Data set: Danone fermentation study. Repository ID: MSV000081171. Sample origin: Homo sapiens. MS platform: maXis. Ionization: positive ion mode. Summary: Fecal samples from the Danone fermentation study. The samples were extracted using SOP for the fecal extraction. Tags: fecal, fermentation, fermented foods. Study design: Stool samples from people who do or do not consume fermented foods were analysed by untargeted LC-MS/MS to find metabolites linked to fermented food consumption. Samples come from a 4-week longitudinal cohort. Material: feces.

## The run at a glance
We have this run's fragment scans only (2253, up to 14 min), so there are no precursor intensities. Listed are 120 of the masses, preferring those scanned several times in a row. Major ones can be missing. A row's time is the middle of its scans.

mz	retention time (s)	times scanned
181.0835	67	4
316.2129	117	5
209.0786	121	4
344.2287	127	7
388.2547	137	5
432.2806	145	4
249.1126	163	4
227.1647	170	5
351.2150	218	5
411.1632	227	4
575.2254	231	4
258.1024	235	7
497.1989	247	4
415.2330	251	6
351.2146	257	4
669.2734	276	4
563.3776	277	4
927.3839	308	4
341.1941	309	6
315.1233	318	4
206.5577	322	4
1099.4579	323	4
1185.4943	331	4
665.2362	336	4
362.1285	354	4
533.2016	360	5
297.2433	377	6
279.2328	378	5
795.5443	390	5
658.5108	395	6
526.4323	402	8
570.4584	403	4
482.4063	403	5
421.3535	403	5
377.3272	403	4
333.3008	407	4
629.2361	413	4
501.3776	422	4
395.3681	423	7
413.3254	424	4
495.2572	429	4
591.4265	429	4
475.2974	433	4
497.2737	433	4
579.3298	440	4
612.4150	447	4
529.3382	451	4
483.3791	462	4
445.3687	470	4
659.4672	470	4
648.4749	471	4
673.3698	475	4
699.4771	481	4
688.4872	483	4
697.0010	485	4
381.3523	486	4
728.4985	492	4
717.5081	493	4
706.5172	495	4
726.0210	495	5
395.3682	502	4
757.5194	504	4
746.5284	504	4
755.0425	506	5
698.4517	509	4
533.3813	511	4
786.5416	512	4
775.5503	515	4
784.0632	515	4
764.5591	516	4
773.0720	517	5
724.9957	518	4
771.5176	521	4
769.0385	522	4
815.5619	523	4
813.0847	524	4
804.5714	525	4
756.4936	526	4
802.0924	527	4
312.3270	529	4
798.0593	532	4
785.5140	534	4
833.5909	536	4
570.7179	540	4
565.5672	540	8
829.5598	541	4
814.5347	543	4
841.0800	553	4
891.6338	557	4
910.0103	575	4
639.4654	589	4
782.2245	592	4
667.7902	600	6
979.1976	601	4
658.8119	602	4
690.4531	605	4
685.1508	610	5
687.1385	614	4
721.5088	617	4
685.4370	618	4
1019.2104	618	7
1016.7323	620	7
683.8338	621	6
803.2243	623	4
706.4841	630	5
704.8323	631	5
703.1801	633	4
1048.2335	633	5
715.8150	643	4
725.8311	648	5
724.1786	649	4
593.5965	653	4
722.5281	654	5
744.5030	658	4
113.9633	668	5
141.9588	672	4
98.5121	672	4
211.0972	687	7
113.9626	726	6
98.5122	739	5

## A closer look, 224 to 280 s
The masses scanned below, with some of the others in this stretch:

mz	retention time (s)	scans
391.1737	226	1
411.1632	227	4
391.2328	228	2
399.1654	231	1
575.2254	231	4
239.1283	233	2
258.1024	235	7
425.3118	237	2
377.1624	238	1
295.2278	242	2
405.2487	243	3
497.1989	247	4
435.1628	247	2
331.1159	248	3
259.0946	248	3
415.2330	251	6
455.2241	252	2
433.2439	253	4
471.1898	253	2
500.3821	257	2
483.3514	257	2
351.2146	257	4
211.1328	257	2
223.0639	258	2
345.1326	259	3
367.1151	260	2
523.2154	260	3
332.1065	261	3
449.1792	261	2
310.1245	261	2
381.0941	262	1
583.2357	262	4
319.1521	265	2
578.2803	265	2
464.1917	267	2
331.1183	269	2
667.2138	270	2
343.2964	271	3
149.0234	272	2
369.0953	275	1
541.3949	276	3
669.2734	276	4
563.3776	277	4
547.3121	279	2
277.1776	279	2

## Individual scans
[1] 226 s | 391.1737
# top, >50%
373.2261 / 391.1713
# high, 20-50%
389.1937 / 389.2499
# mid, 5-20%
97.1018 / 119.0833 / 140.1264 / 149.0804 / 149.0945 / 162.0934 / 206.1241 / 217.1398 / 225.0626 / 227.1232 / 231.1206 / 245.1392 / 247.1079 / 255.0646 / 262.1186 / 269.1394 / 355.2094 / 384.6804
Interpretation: Small ions: 97.1018 C7H13+. No confident formula. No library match.

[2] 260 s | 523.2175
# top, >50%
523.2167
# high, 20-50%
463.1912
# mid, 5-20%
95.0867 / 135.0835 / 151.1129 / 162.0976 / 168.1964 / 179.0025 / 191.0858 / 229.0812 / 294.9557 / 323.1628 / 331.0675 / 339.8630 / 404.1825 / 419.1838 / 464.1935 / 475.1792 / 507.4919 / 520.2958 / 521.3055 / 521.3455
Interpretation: Tentative composition C26H35O11+. A better scan would help confirm this.

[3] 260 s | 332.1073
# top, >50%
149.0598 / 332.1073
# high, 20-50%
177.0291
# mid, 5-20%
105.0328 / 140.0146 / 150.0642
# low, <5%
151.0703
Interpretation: C16H18N3O3S+; most likely C16H17N3O3S as [M+H]+. No structure assigned. A better scan would help confirm this. Estimated probability 0.75.
Fragment ions: 105.0328: C7H5O+ | 149.0598: C9H9O2+ | 177.0291: C8H5N2O3+ | 332.1073: C16H18N3O3S+ (precursor)

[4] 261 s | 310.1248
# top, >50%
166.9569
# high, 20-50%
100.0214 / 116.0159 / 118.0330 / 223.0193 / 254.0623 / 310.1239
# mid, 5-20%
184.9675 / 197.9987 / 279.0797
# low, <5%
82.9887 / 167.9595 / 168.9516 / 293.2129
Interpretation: C12H25NO4PS+; most likely C12H24NO4PS as [M+H]+. No structure assigned. Estimated probability 0.83.
Fragment ions: 82.9887: H4O3P+ | 100.0214: C4H6NS+ | 116.0159: C4H6NOS+ | 166.9569: C3H4O4PS+ | 197.9987: C4H9NO4PS+ | 223.0193: C7H12O4PS+ (loss of C5H13N) | 279.0797: C11H20O4PS+ (loss of CH5N) | 310.1239: C12H25NO4PS+ (precursor)

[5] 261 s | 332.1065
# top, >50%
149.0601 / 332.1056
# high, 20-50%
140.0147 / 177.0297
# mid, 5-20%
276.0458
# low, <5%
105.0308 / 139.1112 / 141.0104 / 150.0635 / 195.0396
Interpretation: Appears at about the same time as scan 4, and the two masses fit one molecule, C12H24NO4PS, as [M+H]+ there and [M+Na]+ here. Going by this scan only: Tentative composition C18H19ClNO3+. A better scan would help confirm this.

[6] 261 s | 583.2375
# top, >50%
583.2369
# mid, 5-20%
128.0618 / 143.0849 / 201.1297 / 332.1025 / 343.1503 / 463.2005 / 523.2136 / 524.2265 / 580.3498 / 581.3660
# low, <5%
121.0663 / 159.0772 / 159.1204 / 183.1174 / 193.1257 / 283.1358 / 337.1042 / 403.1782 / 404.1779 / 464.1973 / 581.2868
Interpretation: Tentative composition C26H40NaO13+. A better scan would help confirm this. Estimated probability 0.88.
Fragment ions: 128.0618: C10H8+• | 143.0849: C11H11+ | 159.0772: C9H12NaO+ | 183.1174: C14H15+ | 343.1503: C18H24NaO5+ | 403.1782: C15H31O12+ | 404.1779: C20H29NaO7+• | 523.2136: C24H36NaO11+ (loss of C2H4O2) | 524.2265: C26H36O11+• | 583.2369: C26H40NaO13+ (precursor)

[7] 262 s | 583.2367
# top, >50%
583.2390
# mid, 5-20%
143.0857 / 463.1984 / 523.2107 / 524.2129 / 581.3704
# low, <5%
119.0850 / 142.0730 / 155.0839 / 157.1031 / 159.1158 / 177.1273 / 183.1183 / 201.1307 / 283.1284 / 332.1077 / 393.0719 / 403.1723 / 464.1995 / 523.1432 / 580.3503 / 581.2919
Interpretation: The ion is C26H40NaO13+. A better scan would help confirm this.

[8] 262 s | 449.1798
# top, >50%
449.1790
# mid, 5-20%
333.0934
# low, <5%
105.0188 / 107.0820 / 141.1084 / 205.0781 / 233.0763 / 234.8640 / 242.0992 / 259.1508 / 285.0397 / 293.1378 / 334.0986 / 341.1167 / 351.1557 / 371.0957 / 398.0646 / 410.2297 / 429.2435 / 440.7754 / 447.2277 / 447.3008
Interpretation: Tentative composition C21H30NaO9+. A better scan would help confirm this.

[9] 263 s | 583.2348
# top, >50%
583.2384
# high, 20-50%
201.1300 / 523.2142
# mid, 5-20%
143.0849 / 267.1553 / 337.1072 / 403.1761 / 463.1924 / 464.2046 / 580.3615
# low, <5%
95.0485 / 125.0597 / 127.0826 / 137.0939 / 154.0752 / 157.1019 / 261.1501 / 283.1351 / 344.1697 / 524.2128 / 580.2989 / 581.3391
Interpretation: The ion is C26H40NaO13+. A better scan would help confirm this. Estimated probability 0.93.
Fragment ions: 95.0485: C6H7O+ | 125.0597: C7H9O2+ | 137.0939: C7H14NaO+ | 143.0849: C11H11+ | 157.1019: C12H13+ | 267.1553: C13H24NaO4+ | 463.1924: C22H32NaO9+ | 464.2046: C24H32O9+• | 523.2142: C24H36NaO11+ (loss of C2H4O2) | 583.2384: C26H40NaO13+ (precursor)

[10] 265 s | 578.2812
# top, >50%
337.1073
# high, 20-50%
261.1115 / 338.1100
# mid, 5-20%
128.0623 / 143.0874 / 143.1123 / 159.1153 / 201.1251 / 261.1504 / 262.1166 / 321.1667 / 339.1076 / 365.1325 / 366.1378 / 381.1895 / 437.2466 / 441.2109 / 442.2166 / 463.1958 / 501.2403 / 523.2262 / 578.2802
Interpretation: Tentative composition C26H44NO13+. Another ion of the same compound would help confirm this.

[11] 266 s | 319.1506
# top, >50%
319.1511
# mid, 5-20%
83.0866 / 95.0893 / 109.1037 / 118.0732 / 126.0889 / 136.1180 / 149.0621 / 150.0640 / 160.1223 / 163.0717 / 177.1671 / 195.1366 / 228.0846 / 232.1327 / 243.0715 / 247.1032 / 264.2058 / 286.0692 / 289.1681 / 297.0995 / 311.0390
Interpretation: Tentative composition C16H24NaO5+. A better scan would help confirm this.

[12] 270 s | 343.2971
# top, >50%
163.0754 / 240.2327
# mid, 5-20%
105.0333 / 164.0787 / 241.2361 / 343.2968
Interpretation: Tentative composition C19H39N2O3+. A better scan would help confirm this. Estimated probability 0.87.
Fragment ions: 105.0333: C7H5O+ | 163.0754: C10H11O2+ | 240.2327: C15H30NO+ | 343.2968: C19H39N2O3+ (precursor)

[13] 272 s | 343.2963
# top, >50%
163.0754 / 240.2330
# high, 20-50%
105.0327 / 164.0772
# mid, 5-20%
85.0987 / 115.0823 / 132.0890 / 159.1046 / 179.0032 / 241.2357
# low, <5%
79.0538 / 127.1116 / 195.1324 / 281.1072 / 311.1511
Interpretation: The ion is C19H39N2O3+. Estimated probability 0.99.
Fragment ions: 79.0538: C6H7+ | 105.0327: C7H5O+ | 127.1116: C8H15O+ | 163.0754: C10H11O2+ | 240.2330: C15H30NO+

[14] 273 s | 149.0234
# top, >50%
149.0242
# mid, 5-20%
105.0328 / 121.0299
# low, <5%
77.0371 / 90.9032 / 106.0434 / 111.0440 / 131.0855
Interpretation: The ion is C8H5O3+. A better scan would help confirm this.

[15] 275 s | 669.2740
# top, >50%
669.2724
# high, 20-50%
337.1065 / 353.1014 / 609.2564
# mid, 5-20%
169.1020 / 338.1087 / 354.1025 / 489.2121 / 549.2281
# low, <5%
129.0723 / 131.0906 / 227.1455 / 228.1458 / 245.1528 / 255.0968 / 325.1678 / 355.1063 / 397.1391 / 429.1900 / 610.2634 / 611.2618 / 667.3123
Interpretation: Tentative composition C30H46NaO15+. A better scan would help confirm this. Estimated probability 0.81.
Fragment ions: 245.1528: C16H21O2+ | 337.1065: C20H17O5+ | 353.1014: C20H17O6+ | 429.1900: C22H30NaO7+ | 549.2281: C26H38NaO11+ | 609.2564: C30H41O13+ | 610.2634: C30H42O13+• | 669.2724: C30H46NaO15+ (precursor)

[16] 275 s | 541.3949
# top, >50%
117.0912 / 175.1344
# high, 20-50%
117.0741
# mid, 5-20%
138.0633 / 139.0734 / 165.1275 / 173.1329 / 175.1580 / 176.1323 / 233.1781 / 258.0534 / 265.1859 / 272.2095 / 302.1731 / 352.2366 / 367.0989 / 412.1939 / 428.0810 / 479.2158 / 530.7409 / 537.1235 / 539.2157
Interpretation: Tentative composition C27H57O10+. Much of the strong signal is not assigned to this ion.

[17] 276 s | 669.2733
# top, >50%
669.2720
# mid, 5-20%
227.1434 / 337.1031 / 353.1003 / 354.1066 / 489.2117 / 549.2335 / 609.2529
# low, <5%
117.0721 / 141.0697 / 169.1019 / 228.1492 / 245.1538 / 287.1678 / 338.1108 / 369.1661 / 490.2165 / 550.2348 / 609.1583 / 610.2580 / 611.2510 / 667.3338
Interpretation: Tentative composition C30H46NaO15+. A better scan would help confirm this. Estimated probability 0.81.
Fragment ions: 141.0697: C11H9+ | 169.1019: C13H13+ | 227.1434: C16H19O+ | 245.1538: C16H21O2+ | 369.1661: C20H26NaO5+ | 489.2117: C24H34NaO9+ | 549.2335: C28H37O11+ | 669.2720: C30H46NaO15+ (precursor)

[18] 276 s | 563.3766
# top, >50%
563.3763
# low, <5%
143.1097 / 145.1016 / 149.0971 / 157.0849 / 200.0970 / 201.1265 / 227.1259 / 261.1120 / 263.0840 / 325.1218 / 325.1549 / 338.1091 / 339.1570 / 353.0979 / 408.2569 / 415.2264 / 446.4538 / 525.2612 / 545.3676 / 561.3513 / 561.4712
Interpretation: The ion is C27H56NaO10+. Another ion of the same compound would help confirm this.

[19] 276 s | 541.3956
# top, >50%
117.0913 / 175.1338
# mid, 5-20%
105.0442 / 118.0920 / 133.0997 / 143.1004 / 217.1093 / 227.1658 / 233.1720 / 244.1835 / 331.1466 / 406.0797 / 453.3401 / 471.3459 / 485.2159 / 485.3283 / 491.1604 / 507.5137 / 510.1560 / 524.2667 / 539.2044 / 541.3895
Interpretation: [M+H]+ of C27H56O10, probably PPG (9), CC(O)COC(C)COC(C)COC(C)COC(C)COC(C)COC(C)COC(C)COC(C)CO.

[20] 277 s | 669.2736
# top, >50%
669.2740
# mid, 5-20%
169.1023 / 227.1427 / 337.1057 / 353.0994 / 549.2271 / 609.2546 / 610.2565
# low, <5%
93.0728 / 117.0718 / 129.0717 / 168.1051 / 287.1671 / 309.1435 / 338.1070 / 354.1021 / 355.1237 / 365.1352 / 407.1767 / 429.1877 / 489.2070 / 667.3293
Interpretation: Tentative composition C30H46NaO15+. Estimated probability 0.69.
Fragment ions: 227.1427: C16H19O+ | 355.1237: C13H23O11+ | 407.1767: C14H31O13+ | 429.1877: C22H30NaO7+ | 489.2070: C24H34NaO9+ | 549.2271: C26H38NaO11+ | 609.2546: C30H41O13+ | 669.2740: C30H46NaO15+ (precursor)

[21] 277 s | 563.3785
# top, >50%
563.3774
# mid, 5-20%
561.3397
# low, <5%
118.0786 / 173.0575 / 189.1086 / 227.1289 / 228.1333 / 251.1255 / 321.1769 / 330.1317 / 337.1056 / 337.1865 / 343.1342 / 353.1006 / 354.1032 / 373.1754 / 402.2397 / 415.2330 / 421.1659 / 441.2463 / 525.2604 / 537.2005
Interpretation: Elutes with scan 19, and together they fit one molecule, C27H56O10, as [M+H]+ there and [M+Na]+ here. So this ion is probably C27H56NaO10+.

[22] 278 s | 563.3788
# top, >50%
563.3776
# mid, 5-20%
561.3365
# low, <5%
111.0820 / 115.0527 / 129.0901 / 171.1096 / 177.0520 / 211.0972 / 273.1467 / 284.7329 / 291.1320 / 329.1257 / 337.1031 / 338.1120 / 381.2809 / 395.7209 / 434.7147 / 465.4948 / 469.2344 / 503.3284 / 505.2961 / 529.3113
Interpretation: Appears at about the same time as scan 19, and the two masses fit one molecule, C27H56O10, as [M+H]+ there and [M+Na]+ here. So this ion is probably C27H56NaO10+.

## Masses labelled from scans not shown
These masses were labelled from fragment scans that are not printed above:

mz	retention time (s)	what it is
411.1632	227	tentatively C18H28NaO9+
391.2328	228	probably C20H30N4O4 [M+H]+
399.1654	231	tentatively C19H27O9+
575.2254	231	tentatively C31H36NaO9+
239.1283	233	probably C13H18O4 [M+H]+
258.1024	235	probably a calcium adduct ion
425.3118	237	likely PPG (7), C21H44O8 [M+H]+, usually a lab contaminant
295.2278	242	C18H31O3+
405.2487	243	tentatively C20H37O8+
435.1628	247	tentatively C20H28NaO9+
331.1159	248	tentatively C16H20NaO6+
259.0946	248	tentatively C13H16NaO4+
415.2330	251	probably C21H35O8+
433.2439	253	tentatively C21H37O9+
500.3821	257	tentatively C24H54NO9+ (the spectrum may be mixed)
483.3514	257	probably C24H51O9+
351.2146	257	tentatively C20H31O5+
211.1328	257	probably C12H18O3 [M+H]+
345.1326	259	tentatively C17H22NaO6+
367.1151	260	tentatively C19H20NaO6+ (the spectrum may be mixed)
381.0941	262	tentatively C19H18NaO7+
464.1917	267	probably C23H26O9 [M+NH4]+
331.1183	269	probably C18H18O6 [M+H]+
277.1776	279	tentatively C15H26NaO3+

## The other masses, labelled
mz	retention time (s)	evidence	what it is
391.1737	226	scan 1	unassigned
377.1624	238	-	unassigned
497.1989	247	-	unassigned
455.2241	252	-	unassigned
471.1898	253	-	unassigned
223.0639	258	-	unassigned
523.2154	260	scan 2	tentatively C26H35O11+
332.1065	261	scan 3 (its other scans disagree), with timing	probably C16H17N3O3S [M+H]+, though it may just be [M+Na]+ of the molecule that gives 310.1245 (C12H24NO4PS)
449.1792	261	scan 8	tentatively C21H30NaO9+
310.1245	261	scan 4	probably C12H24NO4PS [M+H]+
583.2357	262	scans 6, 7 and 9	tentatively C26H40NaO13+
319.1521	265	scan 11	tentatively C16H24NaO5+
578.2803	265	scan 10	tentatively C26H44NO13+
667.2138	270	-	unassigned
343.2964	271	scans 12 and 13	tentatively C19H39N2O3+
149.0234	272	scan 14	probably C8H5O3+
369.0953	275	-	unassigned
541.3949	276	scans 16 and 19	likely PPG (9), C27H56O10 [M+H]+, usually a lab contaminant
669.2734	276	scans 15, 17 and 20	tentatively C30H46NaO15+
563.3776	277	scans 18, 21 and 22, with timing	probably [M+Na]+ of the molecule that gives 541.3949 (likely PPG (9)), usually a lab contaminant
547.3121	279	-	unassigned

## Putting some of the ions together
- At 276 s, 2 masses probably come from one molecule, likely PPG (9) (C27H56O10), usually a lab contaminant: 541.3949 [M+H]+ and 563.3776 [M+Na]+.